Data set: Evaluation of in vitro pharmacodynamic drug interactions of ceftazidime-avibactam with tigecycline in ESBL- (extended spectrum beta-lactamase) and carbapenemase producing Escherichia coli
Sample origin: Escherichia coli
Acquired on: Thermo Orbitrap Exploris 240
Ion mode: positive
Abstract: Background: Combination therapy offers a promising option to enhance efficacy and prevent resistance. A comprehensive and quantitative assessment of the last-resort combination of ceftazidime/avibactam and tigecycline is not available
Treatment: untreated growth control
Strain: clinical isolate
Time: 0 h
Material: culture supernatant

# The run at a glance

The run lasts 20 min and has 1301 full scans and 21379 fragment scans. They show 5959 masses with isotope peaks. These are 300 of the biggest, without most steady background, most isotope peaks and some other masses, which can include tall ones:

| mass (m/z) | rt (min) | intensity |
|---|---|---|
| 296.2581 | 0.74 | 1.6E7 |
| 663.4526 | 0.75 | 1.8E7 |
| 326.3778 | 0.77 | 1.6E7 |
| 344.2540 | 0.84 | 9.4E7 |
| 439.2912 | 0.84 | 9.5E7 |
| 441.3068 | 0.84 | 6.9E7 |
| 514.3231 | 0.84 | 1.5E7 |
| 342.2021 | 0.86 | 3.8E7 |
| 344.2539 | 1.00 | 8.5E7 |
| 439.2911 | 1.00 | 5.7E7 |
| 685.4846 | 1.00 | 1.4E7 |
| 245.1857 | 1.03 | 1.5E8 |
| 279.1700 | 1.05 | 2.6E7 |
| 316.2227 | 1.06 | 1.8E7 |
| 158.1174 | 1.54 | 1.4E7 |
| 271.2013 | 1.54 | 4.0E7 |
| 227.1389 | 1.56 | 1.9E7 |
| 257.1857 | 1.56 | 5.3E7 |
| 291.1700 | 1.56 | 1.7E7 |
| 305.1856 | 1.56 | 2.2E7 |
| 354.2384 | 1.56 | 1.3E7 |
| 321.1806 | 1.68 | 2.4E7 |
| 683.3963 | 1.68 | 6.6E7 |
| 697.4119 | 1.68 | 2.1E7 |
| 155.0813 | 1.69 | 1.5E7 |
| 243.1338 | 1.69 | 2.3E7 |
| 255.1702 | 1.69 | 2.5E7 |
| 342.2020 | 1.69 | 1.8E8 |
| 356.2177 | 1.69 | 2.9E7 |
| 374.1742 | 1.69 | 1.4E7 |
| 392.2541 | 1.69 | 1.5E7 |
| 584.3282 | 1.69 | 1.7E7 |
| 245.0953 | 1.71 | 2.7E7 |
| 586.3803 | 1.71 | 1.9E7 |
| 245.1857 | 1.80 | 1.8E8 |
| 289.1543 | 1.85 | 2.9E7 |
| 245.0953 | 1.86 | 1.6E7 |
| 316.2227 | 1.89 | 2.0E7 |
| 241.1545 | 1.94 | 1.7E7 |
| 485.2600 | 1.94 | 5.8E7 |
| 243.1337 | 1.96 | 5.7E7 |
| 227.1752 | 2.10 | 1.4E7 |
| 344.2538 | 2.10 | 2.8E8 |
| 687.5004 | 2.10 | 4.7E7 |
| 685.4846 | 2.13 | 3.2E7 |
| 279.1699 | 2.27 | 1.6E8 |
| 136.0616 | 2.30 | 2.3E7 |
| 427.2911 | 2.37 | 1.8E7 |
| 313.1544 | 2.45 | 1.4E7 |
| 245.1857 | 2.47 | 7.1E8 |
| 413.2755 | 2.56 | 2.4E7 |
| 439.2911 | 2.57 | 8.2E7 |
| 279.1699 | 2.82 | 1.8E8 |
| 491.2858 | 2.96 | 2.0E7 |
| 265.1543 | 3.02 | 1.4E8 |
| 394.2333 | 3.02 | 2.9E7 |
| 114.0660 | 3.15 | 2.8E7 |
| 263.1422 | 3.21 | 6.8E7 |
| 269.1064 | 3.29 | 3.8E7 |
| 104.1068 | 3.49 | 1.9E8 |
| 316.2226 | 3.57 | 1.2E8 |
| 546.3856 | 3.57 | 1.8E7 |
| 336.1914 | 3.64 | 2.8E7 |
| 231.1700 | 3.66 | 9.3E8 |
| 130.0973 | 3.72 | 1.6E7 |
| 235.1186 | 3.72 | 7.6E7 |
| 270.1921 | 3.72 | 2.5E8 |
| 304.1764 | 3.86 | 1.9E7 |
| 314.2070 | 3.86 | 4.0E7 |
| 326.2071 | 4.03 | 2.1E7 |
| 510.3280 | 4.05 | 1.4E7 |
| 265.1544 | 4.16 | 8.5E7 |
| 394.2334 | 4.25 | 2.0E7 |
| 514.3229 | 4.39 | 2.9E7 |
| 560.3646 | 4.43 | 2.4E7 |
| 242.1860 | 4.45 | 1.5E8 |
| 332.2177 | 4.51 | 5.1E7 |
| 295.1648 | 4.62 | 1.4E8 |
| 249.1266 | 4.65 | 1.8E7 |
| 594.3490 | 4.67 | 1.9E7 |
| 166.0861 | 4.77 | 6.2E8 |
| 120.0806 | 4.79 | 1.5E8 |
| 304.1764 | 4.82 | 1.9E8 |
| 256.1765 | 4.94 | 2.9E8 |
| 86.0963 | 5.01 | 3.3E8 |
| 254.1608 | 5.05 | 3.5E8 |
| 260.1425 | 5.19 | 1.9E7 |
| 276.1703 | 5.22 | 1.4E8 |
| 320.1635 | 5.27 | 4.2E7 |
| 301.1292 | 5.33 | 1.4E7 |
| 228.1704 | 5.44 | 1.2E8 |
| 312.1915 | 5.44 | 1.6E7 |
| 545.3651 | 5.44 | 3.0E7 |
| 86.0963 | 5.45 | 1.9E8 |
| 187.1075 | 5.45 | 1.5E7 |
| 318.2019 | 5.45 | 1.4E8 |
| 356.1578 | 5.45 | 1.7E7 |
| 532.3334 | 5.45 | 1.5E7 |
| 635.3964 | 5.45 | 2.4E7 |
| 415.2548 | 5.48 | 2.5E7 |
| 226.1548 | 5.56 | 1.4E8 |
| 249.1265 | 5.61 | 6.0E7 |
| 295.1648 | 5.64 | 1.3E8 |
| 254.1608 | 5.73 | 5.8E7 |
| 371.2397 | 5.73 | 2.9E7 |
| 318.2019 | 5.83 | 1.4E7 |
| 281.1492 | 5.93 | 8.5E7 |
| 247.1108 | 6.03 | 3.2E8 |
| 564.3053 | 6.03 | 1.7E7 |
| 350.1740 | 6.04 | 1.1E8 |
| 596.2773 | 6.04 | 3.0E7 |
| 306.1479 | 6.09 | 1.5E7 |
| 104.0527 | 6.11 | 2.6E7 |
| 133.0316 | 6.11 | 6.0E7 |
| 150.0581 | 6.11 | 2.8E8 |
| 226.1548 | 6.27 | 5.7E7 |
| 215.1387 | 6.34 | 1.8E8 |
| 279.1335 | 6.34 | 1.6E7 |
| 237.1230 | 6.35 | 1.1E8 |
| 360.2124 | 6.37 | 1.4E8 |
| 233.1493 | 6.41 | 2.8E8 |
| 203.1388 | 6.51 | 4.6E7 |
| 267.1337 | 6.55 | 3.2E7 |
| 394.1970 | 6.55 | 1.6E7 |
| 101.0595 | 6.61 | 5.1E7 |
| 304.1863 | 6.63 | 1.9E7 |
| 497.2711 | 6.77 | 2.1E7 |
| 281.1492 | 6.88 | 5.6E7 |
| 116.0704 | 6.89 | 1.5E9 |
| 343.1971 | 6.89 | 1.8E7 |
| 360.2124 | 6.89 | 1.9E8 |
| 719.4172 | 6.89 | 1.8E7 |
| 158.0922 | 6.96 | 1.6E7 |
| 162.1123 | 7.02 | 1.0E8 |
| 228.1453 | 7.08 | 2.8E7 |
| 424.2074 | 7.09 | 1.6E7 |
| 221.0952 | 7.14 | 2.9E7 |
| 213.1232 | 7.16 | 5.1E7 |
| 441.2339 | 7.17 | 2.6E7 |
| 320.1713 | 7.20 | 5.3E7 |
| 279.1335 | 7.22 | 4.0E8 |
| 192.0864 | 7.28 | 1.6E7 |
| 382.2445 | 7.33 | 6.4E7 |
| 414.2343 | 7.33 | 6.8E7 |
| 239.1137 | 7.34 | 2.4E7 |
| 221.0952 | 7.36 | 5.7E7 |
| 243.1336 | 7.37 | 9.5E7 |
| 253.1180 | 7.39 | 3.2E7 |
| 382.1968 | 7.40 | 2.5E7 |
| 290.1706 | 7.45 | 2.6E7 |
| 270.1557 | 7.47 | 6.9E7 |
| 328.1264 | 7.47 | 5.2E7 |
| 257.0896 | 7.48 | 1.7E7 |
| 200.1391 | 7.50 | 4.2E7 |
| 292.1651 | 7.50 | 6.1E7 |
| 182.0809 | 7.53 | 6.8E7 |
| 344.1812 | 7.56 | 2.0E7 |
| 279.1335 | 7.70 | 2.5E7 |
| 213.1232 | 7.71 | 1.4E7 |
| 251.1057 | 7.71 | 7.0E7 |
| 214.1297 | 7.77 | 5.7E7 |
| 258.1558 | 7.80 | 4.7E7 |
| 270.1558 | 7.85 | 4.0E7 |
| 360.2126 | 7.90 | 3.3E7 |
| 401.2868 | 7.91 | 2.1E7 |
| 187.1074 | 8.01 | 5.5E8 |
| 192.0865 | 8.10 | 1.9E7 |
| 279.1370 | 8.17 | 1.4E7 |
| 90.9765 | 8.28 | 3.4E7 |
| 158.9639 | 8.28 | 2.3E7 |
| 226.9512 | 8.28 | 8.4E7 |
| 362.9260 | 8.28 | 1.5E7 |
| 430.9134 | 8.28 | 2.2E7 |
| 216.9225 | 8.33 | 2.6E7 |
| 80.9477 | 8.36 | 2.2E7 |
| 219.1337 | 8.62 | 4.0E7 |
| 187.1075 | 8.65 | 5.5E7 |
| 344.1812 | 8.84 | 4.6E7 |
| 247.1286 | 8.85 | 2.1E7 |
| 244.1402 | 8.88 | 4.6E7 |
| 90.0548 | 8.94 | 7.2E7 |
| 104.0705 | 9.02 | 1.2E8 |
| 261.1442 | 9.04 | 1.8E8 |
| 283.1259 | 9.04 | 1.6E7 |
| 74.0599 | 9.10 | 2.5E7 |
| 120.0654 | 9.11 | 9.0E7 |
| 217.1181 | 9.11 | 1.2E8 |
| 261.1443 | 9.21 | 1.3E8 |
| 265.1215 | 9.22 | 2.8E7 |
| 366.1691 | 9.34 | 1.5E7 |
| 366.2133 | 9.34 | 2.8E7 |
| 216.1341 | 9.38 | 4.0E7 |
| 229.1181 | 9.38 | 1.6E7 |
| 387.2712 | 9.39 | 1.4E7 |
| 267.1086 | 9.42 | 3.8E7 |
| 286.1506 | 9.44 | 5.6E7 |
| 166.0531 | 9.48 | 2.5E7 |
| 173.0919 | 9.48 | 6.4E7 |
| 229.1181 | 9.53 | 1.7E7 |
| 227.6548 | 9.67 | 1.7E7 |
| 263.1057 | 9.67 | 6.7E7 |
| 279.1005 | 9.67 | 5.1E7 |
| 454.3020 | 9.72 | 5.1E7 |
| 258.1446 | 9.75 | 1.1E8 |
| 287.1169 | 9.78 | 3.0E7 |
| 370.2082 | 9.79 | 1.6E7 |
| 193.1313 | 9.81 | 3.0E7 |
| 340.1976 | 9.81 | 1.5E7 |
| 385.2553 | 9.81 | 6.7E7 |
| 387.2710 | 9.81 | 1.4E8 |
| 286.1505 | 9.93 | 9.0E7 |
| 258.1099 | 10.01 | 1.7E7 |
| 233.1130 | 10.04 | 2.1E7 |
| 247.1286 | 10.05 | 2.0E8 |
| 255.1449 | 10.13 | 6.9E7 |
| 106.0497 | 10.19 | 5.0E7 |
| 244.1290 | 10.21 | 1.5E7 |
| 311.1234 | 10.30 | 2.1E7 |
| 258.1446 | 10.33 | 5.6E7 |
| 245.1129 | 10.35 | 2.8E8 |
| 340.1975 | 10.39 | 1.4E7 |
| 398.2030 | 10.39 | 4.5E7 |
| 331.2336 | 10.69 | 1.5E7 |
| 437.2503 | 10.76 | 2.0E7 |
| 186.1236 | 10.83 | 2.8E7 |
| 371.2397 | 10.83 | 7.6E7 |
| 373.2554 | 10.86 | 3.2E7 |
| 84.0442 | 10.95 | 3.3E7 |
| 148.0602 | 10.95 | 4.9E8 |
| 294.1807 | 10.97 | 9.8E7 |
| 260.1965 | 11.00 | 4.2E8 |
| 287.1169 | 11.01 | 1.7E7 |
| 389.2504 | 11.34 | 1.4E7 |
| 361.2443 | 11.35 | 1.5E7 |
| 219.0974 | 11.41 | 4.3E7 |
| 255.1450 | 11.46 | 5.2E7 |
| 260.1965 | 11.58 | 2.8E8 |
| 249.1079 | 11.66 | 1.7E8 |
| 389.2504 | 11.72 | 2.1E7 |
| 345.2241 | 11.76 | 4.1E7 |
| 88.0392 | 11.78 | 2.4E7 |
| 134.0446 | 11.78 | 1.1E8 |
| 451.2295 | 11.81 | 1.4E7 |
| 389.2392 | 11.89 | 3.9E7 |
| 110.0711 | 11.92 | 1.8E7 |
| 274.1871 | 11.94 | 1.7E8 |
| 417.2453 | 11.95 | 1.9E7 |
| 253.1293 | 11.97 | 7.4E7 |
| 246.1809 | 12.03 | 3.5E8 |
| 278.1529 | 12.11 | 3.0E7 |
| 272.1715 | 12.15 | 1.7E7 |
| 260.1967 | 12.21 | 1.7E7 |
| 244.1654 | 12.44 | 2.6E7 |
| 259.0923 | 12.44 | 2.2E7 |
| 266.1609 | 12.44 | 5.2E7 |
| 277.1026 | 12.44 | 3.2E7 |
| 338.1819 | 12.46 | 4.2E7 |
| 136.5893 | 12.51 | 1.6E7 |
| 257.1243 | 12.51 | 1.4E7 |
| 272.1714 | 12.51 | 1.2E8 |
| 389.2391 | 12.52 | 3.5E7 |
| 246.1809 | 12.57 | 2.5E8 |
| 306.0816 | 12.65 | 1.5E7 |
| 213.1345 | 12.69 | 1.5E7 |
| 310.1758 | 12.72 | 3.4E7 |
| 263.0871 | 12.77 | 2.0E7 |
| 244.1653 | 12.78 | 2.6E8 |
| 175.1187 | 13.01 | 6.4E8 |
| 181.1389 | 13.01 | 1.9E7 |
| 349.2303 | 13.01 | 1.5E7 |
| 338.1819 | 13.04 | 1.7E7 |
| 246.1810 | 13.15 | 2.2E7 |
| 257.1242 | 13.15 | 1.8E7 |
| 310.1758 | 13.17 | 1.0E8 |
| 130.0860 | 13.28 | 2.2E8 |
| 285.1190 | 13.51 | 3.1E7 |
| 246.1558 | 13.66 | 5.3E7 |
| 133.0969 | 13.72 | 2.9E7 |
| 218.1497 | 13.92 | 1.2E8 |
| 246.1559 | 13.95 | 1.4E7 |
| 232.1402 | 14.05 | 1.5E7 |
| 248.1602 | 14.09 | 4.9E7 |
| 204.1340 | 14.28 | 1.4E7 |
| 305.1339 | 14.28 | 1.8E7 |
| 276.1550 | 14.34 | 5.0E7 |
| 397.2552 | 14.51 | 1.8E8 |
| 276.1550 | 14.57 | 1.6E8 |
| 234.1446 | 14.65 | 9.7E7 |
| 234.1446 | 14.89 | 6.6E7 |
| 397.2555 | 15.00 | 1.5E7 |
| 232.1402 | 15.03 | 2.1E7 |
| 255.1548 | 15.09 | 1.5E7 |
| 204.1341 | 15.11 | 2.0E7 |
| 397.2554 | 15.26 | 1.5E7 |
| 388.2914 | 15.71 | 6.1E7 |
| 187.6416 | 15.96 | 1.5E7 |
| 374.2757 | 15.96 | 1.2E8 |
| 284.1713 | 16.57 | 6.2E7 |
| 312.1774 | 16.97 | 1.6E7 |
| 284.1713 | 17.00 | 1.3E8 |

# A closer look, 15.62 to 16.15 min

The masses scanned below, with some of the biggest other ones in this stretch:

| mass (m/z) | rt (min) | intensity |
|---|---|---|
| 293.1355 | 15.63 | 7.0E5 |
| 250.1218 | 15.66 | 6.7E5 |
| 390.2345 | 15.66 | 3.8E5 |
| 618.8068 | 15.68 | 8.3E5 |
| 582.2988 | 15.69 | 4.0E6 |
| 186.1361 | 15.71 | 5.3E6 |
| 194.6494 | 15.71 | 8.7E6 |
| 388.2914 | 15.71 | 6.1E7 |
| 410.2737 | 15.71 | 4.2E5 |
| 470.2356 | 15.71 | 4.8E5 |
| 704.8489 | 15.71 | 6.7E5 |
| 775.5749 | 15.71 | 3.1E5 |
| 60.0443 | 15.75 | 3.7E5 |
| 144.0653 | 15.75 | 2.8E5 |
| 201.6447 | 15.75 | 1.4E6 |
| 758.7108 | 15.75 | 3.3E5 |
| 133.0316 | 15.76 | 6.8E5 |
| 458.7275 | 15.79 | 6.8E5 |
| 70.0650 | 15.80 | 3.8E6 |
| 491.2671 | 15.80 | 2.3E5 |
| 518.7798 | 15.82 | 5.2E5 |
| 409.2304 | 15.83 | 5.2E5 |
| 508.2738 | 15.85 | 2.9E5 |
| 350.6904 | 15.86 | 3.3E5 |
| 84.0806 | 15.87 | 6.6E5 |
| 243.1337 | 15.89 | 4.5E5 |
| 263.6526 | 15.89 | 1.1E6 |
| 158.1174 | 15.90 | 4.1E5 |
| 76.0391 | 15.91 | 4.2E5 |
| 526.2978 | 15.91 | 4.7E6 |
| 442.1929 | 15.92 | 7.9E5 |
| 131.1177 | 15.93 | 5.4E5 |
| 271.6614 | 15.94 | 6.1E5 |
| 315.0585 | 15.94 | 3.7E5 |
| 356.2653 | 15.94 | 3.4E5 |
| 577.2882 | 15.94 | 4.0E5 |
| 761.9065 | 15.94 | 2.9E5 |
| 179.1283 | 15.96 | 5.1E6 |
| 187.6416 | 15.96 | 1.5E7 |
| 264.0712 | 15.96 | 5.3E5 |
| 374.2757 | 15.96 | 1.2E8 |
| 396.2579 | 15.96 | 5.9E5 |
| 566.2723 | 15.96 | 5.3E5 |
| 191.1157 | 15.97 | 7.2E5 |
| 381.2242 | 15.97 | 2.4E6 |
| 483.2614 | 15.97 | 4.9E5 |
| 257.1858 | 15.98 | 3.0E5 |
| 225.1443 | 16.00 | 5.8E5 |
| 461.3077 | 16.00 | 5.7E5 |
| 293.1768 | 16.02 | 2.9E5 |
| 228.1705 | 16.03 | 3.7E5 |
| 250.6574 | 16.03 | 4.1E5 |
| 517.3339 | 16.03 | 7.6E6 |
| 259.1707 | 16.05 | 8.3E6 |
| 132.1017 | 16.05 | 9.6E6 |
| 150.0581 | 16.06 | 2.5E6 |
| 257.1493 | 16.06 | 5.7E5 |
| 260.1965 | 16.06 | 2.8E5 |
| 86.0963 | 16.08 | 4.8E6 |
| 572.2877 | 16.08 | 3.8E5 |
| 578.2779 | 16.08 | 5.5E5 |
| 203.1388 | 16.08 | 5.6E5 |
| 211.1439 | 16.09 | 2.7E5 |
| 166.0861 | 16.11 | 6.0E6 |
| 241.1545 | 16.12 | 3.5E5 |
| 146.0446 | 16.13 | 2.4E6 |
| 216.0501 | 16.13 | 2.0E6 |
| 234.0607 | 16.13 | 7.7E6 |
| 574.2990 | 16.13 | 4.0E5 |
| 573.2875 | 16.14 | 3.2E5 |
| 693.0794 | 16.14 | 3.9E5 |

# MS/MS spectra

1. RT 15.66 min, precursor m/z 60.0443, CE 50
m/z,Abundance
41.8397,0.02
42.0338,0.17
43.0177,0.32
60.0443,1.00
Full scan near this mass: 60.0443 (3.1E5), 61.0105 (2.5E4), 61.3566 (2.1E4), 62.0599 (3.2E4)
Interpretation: Composition C2H6NO+; not identified further. Likely class: Carboximidic acids and derivatives. May be an in-source fragment.
Assigned peaks:
- m/z 42.0338 C2H4N+ (H2O lost)
- m/z 43.0177 C2H3O+ (NH3 lost)
- m/z 60.0443 C2H6NO+ precursor

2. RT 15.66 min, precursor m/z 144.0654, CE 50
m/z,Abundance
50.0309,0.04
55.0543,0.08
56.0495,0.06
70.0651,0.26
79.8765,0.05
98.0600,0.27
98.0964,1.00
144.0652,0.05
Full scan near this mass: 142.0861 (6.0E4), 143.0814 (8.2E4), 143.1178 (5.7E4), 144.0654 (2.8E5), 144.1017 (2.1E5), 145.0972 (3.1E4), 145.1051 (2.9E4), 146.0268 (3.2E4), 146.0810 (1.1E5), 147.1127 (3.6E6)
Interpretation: Likely formula C6H9NO3 ([M+H]+, ion C6H10NO3+). Much of the strong signal is not assigned to this ion.

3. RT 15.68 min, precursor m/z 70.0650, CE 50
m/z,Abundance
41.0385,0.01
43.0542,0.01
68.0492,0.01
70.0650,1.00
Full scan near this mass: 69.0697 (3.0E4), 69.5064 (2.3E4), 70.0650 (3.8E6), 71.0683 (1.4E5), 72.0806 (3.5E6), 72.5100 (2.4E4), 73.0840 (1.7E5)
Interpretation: Composition C4H8N+; not identified further.
Assigned peaks:
- m/z 41.0385 C3H5+ (CH3N lost)
- m/z 43.0542 C3H7+ (HCN lost)
- m/z 70.0650 C4H8N+ precursor

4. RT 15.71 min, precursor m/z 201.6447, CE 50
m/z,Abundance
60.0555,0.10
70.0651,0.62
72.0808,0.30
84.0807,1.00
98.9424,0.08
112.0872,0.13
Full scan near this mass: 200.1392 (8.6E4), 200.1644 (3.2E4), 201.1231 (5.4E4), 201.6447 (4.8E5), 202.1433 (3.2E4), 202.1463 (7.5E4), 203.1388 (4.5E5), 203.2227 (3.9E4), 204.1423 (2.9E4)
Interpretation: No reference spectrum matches. No confident formula.

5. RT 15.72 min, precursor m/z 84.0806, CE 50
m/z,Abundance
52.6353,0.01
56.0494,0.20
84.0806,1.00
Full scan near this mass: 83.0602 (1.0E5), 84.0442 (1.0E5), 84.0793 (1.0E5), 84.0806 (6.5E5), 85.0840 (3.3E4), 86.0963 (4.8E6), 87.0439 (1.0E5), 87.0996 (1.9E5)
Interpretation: Likely formula C5H9N ([M+H]+, ion C5H10N+). A better scan would help confirm this.
Assigned peaks:
- m/z 56.0494 C3H6N+ (C2H4 lost)
- m/z 84.0806 C5H10N+ precursor
Possible structures for C5H9N [M+H]+ (probability):
- Pentanenitrile, CCCCC#N 35%
- 2-Methylbutyronitrile, CCC(C)C#N 7%
- 2-methyl-1-azabicyclo[1.1.1]pentane, CC1C2CN1C2 5%
- not listed 53%

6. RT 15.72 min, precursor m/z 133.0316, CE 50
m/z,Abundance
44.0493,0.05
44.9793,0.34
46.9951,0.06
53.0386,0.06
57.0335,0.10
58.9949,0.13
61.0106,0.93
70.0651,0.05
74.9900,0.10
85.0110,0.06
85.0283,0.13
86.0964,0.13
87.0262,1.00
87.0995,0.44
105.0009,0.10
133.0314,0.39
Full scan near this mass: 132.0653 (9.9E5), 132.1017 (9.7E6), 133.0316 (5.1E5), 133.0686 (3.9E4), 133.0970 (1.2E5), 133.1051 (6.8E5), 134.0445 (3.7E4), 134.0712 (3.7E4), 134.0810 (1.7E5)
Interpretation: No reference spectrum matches. No confident formula. Mass differences fit CH2O2 to 87.0262. Low-mass fragments fit 85.0283 C4H5O2+, 57.0335 C3H5O+, 53.0386 C4H5+. The spectrum may be mixed.

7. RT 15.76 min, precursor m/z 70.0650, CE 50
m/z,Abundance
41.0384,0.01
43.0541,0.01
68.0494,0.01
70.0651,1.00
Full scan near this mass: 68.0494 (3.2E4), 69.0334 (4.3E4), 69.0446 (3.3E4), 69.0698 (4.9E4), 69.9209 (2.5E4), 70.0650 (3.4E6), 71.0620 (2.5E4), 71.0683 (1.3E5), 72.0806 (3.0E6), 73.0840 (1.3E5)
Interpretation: Composition C4H8N+; not identified further.
Assigned peaks:
- m/z 41.0384 C3H5+ (CH3N lost)
- m/z 43.0541 C3H7+ (HCN lost)
- m/z 70.0651 C4H8N+ precursor

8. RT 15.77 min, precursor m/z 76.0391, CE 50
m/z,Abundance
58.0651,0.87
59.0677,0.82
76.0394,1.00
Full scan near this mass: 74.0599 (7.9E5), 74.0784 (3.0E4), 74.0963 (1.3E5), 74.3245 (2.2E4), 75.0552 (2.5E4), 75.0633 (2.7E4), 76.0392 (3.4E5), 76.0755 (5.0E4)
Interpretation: Tentative composition C2H6NO2+. Much of the strong signal is not assigned to this ion.

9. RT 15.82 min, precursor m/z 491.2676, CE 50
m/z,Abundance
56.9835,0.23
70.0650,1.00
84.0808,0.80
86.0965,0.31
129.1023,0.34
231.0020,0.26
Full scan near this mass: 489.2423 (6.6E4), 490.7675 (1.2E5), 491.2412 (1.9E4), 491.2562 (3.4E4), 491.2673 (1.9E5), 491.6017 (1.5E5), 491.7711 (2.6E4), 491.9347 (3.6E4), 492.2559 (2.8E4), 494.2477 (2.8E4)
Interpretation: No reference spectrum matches. No confident formula. Low-mass fragments fit 129.1023 C6H13N2O+, 86.0965 C5H12N+, 84.0808 C5H10N+, 70.0650 C4H8N+. The spectrum may be mixed.

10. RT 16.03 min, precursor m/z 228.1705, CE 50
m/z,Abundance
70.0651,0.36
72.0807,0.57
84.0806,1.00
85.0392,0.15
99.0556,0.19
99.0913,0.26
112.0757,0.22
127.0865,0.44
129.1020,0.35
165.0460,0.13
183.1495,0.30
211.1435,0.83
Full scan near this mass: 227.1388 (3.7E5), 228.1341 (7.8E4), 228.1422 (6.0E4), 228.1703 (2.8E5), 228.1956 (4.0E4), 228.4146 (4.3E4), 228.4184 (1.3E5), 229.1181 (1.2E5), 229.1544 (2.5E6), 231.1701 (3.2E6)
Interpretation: Composition C11H22N3O2+; not identified further.
Assigned peaks:
- m/z 70.0651 C4H8N+
- m/z 72.0807 C4H10N+
- m/z 84.0806 C5H10N+
- m/z 85.0392 C3H5N2O+
- m/z 99.0556 C4H7N2O+
- m/z 99.0913 C5H11N2+
- m/z 112.0757 C6H10NO+
- m/z 127.0865 C6H11N2O+
- m/z 129.1020 C6H13N2O+ (C5H9NO lost)
- m/z 183.1495 C10H19N2O+ (CH3NO lost)
- m/z 211.1435 C11H19N2O2+ (NH3 lost)

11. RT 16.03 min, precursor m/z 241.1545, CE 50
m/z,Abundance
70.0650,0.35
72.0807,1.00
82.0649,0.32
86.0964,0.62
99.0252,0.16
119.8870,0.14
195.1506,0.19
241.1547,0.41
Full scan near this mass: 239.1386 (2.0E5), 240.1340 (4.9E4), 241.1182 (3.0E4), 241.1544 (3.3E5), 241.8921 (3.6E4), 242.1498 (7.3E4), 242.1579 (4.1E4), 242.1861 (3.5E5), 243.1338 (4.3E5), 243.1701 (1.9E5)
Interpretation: Composition C12H21N2O3+; not identified further. Likely class: Carboxylic acids and derivatives.
Assigned peaks:
- m/z 70.0650 C4H8N+
- m/z 72.0807 C4H10N+
- m/z 82.0649 C5H8N+
- m/z 86.0964 C5H12N+
- m/z 241.1547 C12H21N2O3+ precursor

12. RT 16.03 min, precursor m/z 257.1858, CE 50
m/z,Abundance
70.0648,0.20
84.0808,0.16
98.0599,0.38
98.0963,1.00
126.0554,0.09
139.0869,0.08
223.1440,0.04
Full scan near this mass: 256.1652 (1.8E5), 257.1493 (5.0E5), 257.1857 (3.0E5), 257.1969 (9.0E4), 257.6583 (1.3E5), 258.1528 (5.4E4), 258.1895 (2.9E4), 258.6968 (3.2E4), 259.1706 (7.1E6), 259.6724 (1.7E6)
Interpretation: Composition C13H25N2O3+; not identified further.
Assigned peaks:
- m/z 70.0648 C4H8N+
- m/z 84.0808 C5H10N+
- m/z 98.0599 C5H8NO+
- m/z 98.0963 C6H12N+
- m/z 126.0554 C6H8NO2+
- m/z 139.0869 C7H11N2O+
- m/z 223.1440 C12H19N2O2+

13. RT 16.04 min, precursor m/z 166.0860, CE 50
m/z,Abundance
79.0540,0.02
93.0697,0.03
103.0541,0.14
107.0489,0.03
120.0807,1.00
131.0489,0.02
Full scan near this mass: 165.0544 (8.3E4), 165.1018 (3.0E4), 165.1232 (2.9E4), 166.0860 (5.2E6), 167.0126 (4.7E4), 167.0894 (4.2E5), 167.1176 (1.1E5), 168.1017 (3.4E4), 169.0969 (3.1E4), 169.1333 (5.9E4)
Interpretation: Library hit: Phenylalanine; C9H11NO2; [M+H]+; NC(Cc1ccccc1)C(=O)O. Belongs to Organic acids and derivatives / Carboxylic acids and derivatives.
Assigned peaks:
- m/z 79.0540 C6H7+ (C3H5NO2 lost)
- m/z 93.0697 C7H9+ (C2H3NO2 lost)
- m/z 103.0541 C8H7+ (CH5NO2 lost)
- m/z 107.0489 C7H7O+ (C2H5NO lost)
- m/z 120.0807 C8H10N+ (CH2O2 lost)
- m/z 131.0489 C9H7O+ (H2O + NH3 lost)

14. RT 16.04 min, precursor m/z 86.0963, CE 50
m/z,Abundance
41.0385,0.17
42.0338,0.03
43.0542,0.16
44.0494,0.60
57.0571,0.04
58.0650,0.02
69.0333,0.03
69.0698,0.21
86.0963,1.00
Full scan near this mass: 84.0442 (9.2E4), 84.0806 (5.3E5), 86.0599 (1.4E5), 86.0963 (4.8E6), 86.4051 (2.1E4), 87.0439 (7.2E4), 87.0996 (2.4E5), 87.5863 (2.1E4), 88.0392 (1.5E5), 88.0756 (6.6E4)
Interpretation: Composition C5H12N+; not identified further. May be an in-source fragment.
Assigned peaks:
- m/z 41.0385 C3H5+ (C2H7N lost)
- m/z 42.0338 C2H4N+ (C3H8 lost)
- m/z 43.0542 C3H7+ (C2H5N lost)
- m/z 44.0494 C2H6N+ (C3H6 lost)
- m/z 69.0698 C5H9+ (NH3 lost)
- m/z 86.0963 C5H12N+ precursor

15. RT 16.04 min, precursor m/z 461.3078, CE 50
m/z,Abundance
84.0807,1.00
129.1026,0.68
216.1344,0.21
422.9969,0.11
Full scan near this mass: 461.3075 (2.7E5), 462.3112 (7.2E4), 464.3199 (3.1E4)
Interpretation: Likely formula C20H40N6O6 ([M+H]+, ion C20H41N6O6+).
Assigned peaks:
- m/z 84.0807 C5H10N+
- m/z 129.1026 C6H13N2O+
- m/z 216.1344 C9H18N3O3+

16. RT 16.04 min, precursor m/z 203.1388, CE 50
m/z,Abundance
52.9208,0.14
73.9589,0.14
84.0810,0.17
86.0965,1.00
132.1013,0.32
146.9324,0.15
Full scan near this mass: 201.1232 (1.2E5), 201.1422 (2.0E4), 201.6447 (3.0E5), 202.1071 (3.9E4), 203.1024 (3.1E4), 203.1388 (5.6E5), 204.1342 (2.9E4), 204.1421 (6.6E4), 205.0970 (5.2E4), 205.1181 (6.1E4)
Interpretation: Likely formula C9H18N2O3 ([M+H]+, ion C9H19N2O3+). Likely class: Carboxylic acids and derivatives.
Assigned peaks:
- m/z 84.0810 C5H10N+
- m/z 86.0965 C5H12N+
- m/z 132.1013 C6H14NO2+ (C3H5NO lost)
Possible structures for C9H18N2O3 [M+H]+ (probability):
- Ala-Leu, CC(C)CC(NC(=O)C(C)N)C(=O)O 38%
- Ala-Ile, CCC(C)C(NC(=O)C(C)N)C(=O)O 10%
- not listed 52%

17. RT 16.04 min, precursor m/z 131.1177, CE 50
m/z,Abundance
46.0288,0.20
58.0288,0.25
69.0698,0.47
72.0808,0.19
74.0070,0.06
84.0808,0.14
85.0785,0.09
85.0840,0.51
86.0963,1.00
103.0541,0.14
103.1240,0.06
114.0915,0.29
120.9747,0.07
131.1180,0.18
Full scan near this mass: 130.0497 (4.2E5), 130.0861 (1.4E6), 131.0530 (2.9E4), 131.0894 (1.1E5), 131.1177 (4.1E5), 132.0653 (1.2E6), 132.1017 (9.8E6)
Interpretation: Likely formula C6H14N2O ([M+H]+, ion C6H15N2O+). Likely class: Carboxylic acids and derivatives.
Assigned peaks:
- m/z 46.0288 CH4NO+ (C5H11N lost)
- m/z 58.0288 C2H4NO+ (C4H11N lost)
- m/z 69.0698 C5H9+ (CH6N2O lost)
- m/z 72.0808 C4H10N+ (C2H5NO lost)
- m/z 84.0808 C5H10N+ (CH5NO lost)
- m/z 86.0963 C5H12N+ (CH3NO lost)
- m/z 114.0915 C6H12NO+ (NH3 lost)
- m/z 131.1180 C6H15N2O+ precursor
Possible structures for C6H14N2O [M+H]+ (probability):
- N-(5-aminopentyl)formamide, NCCCCCNC=O 45%
- not listed 55%

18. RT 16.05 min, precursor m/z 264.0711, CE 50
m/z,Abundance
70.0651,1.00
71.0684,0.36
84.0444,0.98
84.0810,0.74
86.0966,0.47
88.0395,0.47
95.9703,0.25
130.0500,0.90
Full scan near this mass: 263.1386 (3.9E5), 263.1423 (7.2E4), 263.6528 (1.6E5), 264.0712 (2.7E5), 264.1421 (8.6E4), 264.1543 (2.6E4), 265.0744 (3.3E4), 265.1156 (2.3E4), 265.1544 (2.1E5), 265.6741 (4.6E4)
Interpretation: Likely formula C9H13NO8 ([M+H]+, ion C9H14NO8+). Likely class: Carboxylic acids and derivatives.
Assigned peaks:
- m/z 70.0651 C4H8N+
- m/z 84.0444 C4H6NO+
- m/z 84.0810 C5H10N+
- m/z 86.0966 C5H12N+
- m/z 88.0395 C3H6NO2+
- m/z 130.0500 C5H8NO3+

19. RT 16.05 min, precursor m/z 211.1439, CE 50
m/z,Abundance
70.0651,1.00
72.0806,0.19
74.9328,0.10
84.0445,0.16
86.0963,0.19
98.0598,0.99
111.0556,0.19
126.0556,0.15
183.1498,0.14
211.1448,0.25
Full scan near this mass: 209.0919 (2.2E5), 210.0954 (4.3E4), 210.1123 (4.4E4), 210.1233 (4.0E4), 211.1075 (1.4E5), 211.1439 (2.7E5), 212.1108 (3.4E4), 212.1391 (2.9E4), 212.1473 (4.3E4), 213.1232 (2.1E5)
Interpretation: Composition C11H19N2O2+; not identified further. Likely class: Carboxylic acids and derivatives.
Assigned peaks:
- m/z 70.0651 C4H8N+
- m/z 72.0806 C4H10N+
- m/z 84.0445 C4H6NO+
- m/z 86.0963 C5H12N+
- m/z 98.0598 C5H8NO+
- m/z 111.0556 C5H7N2O+
- m/z 126.0556 C6H8NO2+ (C5H11N lost)
- m/z 183.1498 C10H19N2O+ (CO lost)
- m/z 211.1448 C11H19N2O2+ precursor

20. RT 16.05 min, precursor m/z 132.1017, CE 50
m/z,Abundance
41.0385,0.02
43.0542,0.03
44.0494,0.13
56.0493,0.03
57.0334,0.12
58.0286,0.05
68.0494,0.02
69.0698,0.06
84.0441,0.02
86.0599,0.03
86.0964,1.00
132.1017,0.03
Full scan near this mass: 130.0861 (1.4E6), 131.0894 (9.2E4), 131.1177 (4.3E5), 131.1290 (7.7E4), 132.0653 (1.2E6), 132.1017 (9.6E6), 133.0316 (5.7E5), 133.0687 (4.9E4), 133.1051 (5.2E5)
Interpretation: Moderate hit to Leucine, O=C(O)C(N)CC(C)C; C6H13NO2 as [M+H]+. The formula is firmer than the structure. The isomer Norleucine (CCCCC(N)C(=O)O) fits about as well.
Assigned peaks:
- m/z 41.0385 C3H5+ (C3H9NO2 lost)
- m/z 43.0542 C3H7+ (C3H7NO2 lost)
- m/z 44.0494 C2H6N+ (C4H8O2 lost)
- m/z 69.0698 C5H9+ (CH5NO2 lost)
- m/z 86.0964 C5H12N+ (CH2O2 lost)
- m/z 132.1017 C6H14NO2+ precursor

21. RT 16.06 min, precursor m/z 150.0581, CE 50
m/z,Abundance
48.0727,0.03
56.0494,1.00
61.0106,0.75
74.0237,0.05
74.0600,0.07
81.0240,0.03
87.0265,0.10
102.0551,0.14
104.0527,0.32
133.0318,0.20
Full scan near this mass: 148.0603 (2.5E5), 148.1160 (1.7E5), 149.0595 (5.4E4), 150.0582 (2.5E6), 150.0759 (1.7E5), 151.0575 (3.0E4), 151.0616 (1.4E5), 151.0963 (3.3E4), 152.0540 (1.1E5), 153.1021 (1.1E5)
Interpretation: Level 2: Methionine | C5H11NO2S | [M+H]+ | CSCCC(N)C(=O)O.
Assigned peaks:
- m/z 56.0494 C3H6N+ (C2H6O2S lost)
- m/z 61.0106 C2H5S+ (C3H7NO2 lost)
- m/z 74.0237 C2H4NO2+ (C3H8S lost)
- m/z 74.0600 C3H8NO+ (C2H4OS lost)
- m/z 87.0265 C4H7S+ (CH5NO2 lost)
- m/z 102.0551 C4H8NO2+ (CH4S lost)
- m/z 104.0527 C4H10NS+ (CH2O2 lost)
- m/z 133.0318 C5H9O2S+ (NH3 lost)

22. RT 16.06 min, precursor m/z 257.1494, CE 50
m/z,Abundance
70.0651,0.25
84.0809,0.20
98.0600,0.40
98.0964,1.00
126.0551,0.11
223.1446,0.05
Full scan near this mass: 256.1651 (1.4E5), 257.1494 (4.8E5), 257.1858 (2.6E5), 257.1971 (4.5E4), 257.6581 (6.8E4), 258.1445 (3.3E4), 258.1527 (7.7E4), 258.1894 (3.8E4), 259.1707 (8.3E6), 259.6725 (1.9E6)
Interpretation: Likely formula C12H20N2O4 ([M+H]+, ion C12H21N2O4+). Likely class: Carboxylic acids and derivatives.
Assigned peaks:
- m/z 70.0651 C4H8N+
- m/z 84.0809 C5H10N+
- m/z 98.0600 C5H8NO+
- m/z 98.0964 C6H12N+
- m/z 126.0551 C6H8NO2+
Possible structures for C12H20N2O4 [M+H]+ (probability):
- CCC(C)C(NC(=O)CN1CCCC1=O)C(=O)O 10%
- CC(C)CC(NC(=O)C1CCCN1C=O)C(=O)O (in silico) 6%
- CCC(C)C(NC(=O)C1CCCN1C=O)C(=O)O (in silico) 5%
- CC(C)CC(NC(=O)CN1CCCC1=O)C(=O)O 3%
- not listed 76%

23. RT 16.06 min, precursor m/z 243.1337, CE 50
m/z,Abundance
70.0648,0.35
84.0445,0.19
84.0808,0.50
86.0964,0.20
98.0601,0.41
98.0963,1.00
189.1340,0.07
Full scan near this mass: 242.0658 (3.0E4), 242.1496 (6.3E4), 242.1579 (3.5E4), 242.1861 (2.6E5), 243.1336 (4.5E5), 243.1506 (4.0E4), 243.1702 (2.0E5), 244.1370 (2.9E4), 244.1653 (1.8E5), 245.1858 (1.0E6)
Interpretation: Composition C11H19N2O4+; not identified further.
Assigned peaks:
- m/z 70.0648 C4H8N+
- m/z 84.0445 C4H6NO+
- m/z 84.0808 C5H10N+
- m/z 86.0964 C5H12N+
- m/z 98.0601 C5H8NO+
- m/z 98.0963 C6H12N+

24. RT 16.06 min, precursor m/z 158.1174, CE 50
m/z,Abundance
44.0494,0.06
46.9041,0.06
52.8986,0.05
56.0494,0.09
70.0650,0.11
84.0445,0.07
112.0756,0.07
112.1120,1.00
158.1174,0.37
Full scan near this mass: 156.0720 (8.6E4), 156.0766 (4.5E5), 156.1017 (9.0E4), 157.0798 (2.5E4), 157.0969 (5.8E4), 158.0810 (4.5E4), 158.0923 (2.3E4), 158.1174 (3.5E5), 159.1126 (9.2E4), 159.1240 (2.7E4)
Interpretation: Likely formula C8H15NO2 ([M+H]+, ion C8H16NO2+). Likely class: Carboxylic acids and derivatives.
Assigned peaks:
- m/z 44.0494 C2H6N+
- m/z 56.0494 C3H6N+
- m/z 70.0650 C4H8N+ (C4H8O2 lost)
- m/z 84.0445 C4H6NO+ (C4H10O lost)
- m/z 112.0756 C6H10NO+ (C2H6O lost)
- m/z 112.1120 C7H14N+ (CH2O2 lost)
- m/z 158.1174 C8H16NO2+ precursor
Possible structures for C8H15NO2 [M+H]+ (probability):
- 2-(ethenylamino)-4-methylpentanoic acid, C=CNC(CC(C)C)C(=O)O 18%
- 2-methyl-4-(2-methylpropyl)-1,3-oxazolidin-5-one, CC(C)CC1NC(C)OC1=O 9%
- 2-(pentylideneamino)propanoic acid, CCCCC=NC(C)C(=O)O 6%
- C=CNC(C(=O)O)C(C)CC (in silico) 5%
- not listed 62%

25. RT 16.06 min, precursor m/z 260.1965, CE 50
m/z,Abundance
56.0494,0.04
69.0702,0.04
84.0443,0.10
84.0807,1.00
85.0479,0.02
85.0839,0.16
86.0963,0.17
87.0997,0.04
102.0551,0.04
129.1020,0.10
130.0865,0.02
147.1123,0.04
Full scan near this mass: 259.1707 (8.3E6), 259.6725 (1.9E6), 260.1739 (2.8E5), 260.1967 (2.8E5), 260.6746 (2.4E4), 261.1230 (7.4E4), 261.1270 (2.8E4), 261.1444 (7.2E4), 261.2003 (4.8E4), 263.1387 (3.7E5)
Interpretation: Likely formula C12H25N3O3 ([M+H]+, ion C12H26N3O3+). Likely class: Carboxylic acids and derivatives.
Assigned peaks:
- m/z 84.0443 C4H6NO+
- m/z 84.0807 C5H10N+
- m/z 86.0963 C5H12N+
- m/z 102.0551 C4H8NO2+
- m/z 129.1020 C6H13N2O+
- m/z 147.1123 C6H15N2O2+

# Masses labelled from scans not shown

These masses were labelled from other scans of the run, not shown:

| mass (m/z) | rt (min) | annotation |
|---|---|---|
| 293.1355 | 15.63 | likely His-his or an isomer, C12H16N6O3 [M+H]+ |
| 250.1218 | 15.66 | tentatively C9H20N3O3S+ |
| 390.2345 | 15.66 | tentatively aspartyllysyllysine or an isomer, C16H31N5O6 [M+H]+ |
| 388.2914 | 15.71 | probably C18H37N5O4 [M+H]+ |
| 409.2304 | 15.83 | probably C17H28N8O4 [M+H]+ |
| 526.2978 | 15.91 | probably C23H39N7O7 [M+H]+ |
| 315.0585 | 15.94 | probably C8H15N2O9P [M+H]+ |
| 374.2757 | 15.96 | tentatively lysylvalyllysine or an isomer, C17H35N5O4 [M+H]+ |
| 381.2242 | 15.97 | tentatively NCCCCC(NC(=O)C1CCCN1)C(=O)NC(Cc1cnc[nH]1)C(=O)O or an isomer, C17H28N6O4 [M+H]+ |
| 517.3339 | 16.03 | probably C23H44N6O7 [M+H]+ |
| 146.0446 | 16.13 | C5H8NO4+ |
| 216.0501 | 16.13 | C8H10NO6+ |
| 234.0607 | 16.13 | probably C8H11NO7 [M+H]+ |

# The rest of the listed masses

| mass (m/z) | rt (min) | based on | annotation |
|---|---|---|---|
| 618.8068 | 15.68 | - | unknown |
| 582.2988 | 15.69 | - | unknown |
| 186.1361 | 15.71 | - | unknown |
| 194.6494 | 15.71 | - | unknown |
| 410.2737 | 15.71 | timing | probably [M+Na]+ of the molecule that gives 388.2914 (C18H37N5O4) |
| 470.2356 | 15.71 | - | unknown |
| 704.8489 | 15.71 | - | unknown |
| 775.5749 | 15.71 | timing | probably [2M+H]+ of the molecule that gives 388.2914 (C18H37N5O4) |
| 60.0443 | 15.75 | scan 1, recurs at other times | C2H6NO+ (perhaps background, or a peak's tail) |
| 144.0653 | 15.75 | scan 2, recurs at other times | probably C6H9NO3 [M+H]+ (the spectrum may be mixed) (perhaps background, or a peak's tail) |
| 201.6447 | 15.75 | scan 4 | unknown |
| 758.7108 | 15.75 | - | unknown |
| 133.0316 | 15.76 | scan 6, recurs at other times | unknown (perhaps background, or a peak's tail) |
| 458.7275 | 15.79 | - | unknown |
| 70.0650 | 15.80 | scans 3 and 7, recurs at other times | C4H8N+ (perhaps background, or a peak's tail) |
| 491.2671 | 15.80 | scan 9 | unknown |
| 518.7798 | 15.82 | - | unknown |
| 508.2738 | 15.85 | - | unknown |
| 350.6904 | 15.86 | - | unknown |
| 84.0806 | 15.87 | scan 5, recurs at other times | probably C5H9N [M+H]+ (perhaps background, or a peak's tail) |
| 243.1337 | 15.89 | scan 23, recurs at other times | C11H19N2O4+ (perhaps background, or a peak's tail) |
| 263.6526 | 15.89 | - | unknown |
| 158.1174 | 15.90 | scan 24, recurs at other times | probably C8H15NO2 [M+H]+ (perhaps background, or a peak's tail) |
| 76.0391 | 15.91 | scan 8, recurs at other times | tentatively C2H6NO2+ (the spectrum may be mixed) (perhaps background, or a peak's tail) |
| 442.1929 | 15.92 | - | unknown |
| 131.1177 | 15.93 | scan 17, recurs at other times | probably C6H14N2O [M+H]+ (perhaps background, or a peak's tail) |
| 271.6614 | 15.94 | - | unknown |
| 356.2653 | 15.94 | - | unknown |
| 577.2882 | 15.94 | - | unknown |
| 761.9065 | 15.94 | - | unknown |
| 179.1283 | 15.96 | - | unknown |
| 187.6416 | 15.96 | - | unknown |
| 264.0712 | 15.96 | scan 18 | probably C9H13NO8 [M+H]+ |
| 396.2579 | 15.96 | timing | probably [M+Na]+ of the molecule that gives 374.2757 (tentatively lysylvalyllysine or an isomer) |
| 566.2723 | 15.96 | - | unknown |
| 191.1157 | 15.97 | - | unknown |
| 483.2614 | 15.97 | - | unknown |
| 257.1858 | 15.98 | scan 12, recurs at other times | C13H25N2O3+ (perhaps background, or a peak's tail) |
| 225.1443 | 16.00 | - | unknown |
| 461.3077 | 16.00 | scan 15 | probably C20H40N6O6 [M+H]+ |
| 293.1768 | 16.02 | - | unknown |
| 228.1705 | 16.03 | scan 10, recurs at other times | C11H22N3O2+ (perhaps background, or a peak's tail) |
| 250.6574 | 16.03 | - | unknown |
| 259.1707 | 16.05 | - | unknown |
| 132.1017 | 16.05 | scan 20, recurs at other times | tentatively Leucine or an isomer, C6H13NO2 [M+H]+ (perhaps background, or a peak's tail) |
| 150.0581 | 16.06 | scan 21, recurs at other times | putatively Methionine, C5H11NO2S [M+H]+ (perhaps background, or a peak's tail) |
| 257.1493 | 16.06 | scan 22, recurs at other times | probably C12H20N2O4 [M+H]+ (perhaps background, or a peak's tail) |
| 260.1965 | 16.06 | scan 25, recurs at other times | probably C12H25N3O3 [M+H]+ (perhaps background, or a peak's tail) |
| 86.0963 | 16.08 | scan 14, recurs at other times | C5H12N+ (perhaps background, or a peak's tail) |
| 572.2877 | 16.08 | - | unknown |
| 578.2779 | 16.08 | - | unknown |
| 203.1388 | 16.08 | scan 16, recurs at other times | probably C9H18N2O3 [M+H]+ (perhaps background, or a peak's tail) |
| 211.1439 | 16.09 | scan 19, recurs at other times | C11H19N2O2+ (perhaps background, or a peak's tail) |
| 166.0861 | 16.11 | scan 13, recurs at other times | putatively Phenylalanine, C9H11NO2 [M+H]+ (perhaps background, or a peak's tail) |
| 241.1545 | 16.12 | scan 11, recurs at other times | C12H21N2O3+ (perhaps background, or a peak's tail) |
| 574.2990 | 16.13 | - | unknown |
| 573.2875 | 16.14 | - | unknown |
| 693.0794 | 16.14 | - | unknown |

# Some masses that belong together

- At 15.71 min, 3 masses probably come from one molecule, C18H37N5O4: 388.2914 [M+H]+, 410.2737 [M+Na]+ and 775.5749 [2M+H]+.
- At 15.96 min, 2 masses probably come from one molecule, tentatively lysylvalyllysine or an isomer (C17H35N5O4): 374.2757 [M+H]+ and 396.2579 [M+Na]+.